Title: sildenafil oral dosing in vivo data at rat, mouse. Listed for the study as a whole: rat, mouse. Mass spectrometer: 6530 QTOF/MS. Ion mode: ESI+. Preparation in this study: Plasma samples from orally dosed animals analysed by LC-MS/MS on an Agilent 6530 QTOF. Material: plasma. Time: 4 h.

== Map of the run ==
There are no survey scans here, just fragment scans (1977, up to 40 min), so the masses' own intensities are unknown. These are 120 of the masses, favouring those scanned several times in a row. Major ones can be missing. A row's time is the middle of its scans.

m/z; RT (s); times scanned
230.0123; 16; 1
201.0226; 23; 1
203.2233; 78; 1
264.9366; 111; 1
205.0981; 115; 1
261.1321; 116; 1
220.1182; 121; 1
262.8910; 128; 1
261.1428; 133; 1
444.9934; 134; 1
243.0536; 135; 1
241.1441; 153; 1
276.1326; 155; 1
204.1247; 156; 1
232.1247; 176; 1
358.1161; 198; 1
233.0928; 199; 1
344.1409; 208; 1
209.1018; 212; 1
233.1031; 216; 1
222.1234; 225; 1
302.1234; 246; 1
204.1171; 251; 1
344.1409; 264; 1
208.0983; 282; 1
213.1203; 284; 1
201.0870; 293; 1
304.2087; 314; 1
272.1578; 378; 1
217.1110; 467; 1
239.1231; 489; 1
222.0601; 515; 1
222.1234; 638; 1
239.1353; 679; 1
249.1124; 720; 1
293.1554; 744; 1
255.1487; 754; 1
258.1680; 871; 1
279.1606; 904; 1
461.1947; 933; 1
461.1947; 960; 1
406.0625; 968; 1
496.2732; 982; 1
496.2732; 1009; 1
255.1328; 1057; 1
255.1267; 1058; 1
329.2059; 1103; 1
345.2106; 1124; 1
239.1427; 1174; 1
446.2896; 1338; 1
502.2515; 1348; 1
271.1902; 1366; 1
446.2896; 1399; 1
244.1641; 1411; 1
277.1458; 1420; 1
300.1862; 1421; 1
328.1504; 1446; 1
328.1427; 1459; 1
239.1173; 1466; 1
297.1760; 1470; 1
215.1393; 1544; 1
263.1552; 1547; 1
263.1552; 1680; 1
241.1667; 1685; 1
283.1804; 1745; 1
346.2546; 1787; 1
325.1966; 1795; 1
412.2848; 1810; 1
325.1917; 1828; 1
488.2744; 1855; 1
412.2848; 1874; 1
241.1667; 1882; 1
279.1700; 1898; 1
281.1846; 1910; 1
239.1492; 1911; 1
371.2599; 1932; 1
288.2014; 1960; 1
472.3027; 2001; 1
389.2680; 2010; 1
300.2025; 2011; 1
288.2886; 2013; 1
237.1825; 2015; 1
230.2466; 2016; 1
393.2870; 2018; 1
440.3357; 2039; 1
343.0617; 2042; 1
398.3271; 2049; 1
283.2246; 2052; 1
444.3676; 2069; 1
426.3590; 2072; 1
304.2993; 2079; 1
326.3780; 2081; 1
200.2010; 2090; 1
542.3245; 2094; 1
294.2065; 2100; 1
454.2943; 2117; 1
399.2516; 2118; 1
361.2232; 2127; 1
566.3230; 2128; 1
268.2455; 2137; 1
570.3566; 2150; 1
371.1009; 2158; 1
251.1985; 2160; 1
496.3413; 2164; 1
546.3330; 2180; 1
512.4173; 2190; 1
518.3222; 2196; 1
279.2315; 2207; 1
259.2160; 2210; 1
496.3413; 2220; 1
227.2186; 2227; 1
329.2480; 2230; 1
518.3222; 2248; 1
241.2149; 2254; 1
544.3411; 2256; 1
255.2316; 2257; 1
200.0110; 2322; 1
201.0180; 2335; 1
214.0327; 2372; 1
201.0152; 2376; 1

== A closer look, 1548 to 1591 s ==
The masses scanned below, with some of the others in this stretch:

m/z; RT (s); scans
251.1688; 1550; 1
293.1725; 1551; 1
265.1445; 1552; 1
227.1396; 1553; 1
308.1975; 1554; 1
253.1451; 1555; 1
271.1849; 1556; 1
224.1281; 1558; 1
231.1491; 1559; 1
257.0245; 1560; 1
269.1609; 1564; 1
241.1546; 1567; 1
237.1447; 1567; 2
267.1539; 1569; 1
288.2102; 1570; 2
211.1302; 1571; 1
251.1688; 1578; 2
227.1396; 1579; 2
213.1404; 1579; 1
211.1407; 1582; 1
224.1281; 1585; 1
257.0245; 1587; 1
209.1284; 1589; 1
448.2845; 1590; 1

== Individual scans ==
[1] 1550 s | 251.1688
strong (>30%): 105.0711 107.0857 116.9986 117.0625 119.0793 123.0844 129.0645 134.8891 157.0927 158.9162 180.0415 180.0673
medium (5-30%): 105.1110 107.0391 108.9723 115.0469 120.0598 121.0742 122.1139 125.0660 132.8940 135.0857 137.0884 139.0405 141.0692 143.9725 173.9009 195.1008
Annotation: Losses from the precursor: C6H10O4 to 105.1110.

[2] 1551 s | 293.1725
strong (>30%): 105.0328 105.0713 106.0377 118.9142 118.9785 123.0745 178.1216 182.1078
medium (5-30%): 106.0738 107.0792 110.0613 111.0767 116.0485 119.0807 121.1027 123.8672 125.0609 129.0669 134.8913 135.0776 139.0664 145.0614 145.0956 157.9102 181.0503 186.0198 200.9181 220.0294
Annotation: Fragments with one fitting formula: 125.0609 C7H9O2+, 119.0807 C4H11N2O2+.

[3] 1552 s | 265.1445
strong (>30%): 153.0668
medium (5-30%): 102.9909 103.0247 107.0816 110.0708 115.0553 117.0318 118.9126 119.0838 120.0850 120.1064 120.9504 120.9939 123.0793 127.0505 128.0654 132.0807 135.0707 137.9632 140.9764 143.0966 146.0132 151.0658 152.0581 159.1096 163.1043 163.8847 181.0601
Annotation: Ion formula probably C15H21O4+. A better scan would help confirm this. Much of the strong signal is not assigned to this ion.

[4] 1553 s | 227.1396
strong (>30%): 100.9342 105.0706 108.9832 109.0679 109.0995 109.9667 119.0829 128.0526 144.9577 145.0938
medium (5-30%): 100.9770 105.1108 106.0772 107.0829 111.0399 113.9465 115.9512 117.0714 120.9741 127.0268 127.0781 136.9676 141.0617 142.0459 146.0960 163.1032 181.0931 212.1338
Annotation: Fragments with one fitting formula: 105.0706 C8H9+.

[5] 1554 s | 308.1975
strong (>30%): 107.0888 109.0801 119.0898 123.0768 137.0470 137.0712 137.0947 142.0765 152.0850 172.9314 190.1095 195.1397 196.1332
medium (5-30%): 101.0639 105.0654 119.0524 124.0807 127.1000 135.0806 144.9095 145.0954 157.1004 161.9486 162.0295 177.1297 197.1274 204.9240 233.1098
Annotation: Fragments with one fitting formula: 105.0654 C3H9N2O2+.

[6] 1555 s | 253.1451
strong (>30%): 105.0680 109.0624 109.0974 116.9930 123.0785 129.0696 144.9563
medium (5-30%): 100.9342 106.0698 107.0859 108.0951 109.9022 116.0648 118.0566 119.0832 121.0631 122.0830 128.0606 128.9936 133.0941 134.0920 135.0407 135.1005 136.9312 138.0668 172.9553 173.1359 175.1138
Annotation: Losses from the precursor: C6H10O4 to 107.0859. Fragments with one fitting formula: 135.1005 C6H15O3+, 107.0859 C8H11+.

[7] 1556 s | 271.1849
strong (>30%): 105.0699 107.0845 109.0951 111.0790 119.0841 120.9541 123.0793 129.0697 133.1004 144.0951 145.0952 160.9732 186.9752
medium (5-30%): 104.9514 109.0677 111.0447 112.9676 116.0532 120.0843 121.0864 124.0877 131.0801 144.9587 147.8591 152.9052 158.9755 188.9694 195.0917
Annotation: Fragments with one fitting formula: 121.0864 C5H13O3+.

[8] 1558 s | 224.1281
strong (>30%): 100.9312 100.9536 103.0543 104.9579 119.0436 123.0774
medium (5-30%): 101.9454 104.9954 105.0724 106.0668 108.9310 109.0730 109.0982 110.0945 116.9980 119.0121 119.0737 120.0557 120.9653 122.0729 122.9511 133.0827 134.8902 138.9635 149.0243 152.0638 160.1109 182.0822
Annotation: Losses from the precursor: C3H6 to 182.0822, CH2O2 + H2O to 160.1109. Fragments: 182.0822 C9H12NO3+, 160.1109 C11H14N+, 103.0543 C8H7+. Ion formula probably C12H18NO3+. Much of the strong signal is not assigned to this ion.

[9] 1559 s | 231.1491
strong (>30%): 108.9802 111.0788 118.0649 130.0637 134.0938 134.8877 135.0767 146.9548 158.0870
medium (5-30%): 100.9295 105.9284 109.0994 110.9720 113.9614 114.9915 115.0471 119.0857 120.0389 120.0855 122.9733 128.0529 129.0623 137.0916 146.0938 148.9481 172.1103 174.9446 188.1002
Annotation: Fragments with one fitting formula: 119.0857 C9H11+, 118.0649 C8H8N+.

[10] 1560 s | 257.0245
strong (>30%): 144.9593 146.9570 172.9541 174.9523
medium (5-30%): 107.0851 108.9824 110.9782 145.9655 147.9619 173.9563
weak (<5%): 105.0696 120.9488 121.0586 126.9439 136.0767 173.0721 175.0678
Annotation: Likely inorganic or metal-containing ion.

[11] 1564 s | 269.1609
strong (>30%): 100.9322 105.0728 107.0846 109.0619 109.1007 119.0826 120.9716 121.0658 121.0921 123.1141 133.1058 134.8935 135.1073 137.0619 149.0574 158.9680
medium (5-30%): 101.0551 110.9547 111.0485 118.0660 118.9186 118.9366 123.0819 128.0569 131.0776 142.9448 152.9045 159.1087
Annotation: Fragments with one fitting formula: 118.0660 C8H8N+, 109.1007 C8H13+.

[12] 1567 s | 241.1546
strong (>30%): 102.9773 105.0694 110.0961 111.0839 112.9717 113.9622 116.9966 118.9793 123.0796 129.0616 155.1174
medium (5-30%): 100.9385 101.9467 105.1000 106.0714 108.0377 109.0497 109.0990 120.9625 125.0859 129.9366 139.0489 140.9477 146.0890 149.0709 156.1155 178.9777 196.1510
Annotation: Peaks explained: 110.0961 C7H12N+, 105.0694 C8H9+. Ion formula probably C12H21N2O3+. Much of the strong signal is not assigned to this ion.

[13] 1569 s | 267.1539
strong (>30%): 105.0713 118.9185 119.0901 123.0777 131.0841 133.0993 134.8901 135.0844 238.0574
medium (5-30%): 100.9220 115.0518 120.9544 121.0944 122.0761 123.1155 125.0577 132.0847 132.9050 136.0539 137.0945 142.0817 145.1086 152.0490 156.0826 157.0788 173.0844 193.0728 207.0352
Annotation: Losses from the precursor: C6H10O4 to 121.0944.

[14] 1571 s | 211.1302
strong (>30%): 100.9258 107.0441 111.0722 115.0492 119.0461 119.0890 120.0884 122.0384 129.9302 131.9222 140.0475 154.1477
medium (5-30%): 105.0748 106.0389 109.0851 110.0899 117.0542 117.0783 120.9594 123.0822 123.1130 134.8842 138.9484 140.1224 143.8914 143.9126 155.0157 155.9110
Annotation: Fragments with one fitting formula: 117.0542 C5H9O3+.

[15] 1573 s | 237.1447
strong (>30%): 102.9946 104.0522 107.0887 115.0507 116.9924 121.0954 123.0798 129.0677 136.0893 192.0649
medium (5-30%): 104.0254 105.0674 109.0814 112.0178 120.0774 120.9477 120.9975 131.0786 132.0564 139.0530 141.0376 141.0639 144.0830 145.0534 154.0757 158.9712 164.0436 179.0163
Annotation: No confident match or formula.

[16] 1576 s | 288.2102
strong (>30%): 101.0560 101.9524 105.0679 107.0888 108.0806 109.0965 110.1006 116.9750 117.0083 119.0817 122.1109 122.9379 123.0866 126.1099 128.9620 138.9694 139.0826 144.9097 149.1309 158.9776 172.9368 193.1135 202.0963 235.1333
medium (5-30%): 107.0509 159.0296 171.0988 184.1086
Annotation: Not annotated.

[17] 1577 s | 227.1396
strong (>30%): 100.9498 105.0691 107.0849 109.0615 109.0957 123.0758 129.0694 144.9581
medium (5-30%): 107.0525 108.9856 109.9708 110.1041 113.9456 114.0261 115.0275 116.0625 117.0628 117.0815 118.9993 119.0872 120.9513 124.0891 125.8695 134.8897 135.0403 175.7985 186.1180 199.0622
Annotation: Fragment formulas: 129.0694 C10H9+, 109.0615 C2H9N2O3+, 105.0691 C8H9+. Ion formula probably C11H19N2O3+.

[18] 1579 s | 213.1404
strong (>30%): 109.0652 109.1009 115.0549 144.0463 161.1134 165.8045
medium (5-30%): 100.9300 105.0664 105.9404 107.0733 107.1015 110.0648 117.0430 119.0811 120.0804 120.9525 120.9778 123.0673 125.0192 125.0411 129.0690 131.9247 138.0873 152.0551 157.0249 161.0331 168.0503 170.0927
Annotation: Fragments with one fitting formula: 115.0549 C9H7+, 109.1009 C8H13+.

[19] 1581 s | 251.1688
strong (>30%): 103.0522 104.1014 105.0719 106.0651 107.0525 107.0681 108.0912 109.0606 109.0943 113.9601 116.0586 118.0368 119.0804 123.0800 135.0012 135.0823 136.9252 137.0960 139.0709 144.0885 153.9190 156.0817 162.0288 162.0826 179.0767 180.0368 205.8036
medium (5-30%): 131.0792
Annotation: Fragments with one fitting formula: 119.0804 C4H11N2O2+.

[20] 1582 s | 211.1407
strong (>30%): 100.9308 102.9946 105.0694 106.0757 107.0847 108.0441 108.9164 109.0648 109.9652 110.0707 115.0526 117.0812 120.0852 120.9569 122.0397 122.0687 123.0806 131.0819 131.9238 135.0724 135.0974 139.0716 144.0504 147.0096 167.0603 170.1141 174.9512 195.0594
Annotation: Not annotated.

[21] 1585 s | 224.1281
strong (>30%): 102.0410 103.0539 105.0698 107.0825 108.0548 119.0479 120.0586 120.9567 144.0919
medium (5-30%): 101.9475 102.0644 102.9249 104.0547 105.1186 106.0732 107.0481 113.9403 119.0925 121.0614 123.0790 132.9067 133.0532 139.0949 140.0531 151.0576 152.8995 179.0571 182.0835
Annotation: Fragment formulas: 119.0479 C8H7O+, 107.0481 C7H7O+, 105.0698 C8H9+, 103.0539 C8H7+. Ion formula probably C12H18NO3+. Much of the strong signal is not assigned to this ion.

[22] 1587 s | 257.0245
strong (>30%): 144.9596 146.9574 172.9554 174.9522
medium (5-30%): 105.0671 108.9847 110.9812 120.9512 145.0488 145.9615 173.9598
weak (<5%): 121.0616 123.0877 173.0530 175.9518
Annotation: Likely inorganic or metal-containing ion.

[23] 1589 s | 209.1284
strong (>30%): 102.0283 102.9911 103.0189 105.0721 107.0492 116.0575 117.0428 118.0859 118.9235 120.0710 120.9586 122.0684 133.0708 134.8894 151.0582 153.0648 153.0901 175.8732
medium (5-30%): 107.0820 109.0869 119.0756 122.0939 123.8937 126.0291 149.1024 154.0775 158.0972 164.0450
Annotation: Losses from the precursor: C4H8 to 153.0648. Ion formula probably C11H17N2O2+. The call may need more than this one scan. Much of the strong signal is not assigned to this ion.

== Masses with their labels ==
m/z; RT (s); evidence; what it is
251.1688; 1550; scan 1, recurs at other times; unlabelled (perhaps background, or a peak's tail)
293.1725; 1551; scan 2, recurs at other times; unlabelled (perhaps background, or a peak's tail)
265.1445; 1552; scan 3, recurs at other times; tentatively C15H21O4+ (the spectrum may be mixed) (perhaps background, or a peak's tail)
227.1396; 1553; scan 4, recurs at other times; unlabelled (perhaps background, or a peak's tail)
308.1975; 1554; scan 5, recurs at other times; unlabelled (perhaps background, or a peak's tail)
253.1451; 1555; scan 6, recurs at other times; unlabelled (perhaps background, or a peak's tail)
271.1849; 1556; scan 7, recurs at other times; unlabelled (perhaps background, or a peak's tail)
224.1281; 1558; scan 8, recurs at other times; tentatively C12H18NO3+ (the spectrum may be mixed) (perhaps background, or a peak's tail)
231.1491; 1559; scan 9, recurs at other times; unlabelled (perhaps background, or a peak's tail)
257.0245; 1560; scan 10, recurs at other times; probably an inorganic or metal-containing ion (perhaps background, or a peak's tail)
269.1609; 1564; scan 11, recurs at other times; unlabelled (perhaps background, or a peak's tail)
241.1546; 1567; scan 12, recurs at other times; tentatively C12H21N2O3+ (the spectrum may be mixed) (perhaps background, or a peak's tail)
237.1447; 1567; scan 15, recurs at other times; unlabelled (perhaps background, or a peak's tail)
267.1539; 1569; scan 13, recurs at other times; unlabelled (perhaps background, or a peak's tail)
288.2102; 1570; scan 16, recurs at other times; unlabelled (perhaps background, or a peak's tail)
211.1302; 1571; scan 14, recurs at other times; unlabelled (perhaps background, or a peak's tail)
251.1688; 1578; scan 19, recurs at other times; unlabelled (perhaps background, or a peak's tail)
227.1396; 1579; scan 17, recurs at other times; tentatively C11H19N2O3+ (perhaps background, or a peak's tail)
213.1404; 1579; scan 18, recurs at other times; unlabelled (perhaps background, or a peak's tail)
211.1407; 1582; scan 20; unlabelled
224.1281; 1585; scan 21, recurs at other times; tentatively C12H18NO3+ (the spectrum may be mixed) (perhaps background, or a peak's tail)
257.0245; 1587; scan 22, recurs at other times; probably an inorganic or metal-containing ion (perhaps background, or a peak's tail)
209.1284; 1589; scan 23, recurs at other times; tentatively C11H17N2O2+ (the spectrum may be mixed) (perhaps background, or a peak's tail)
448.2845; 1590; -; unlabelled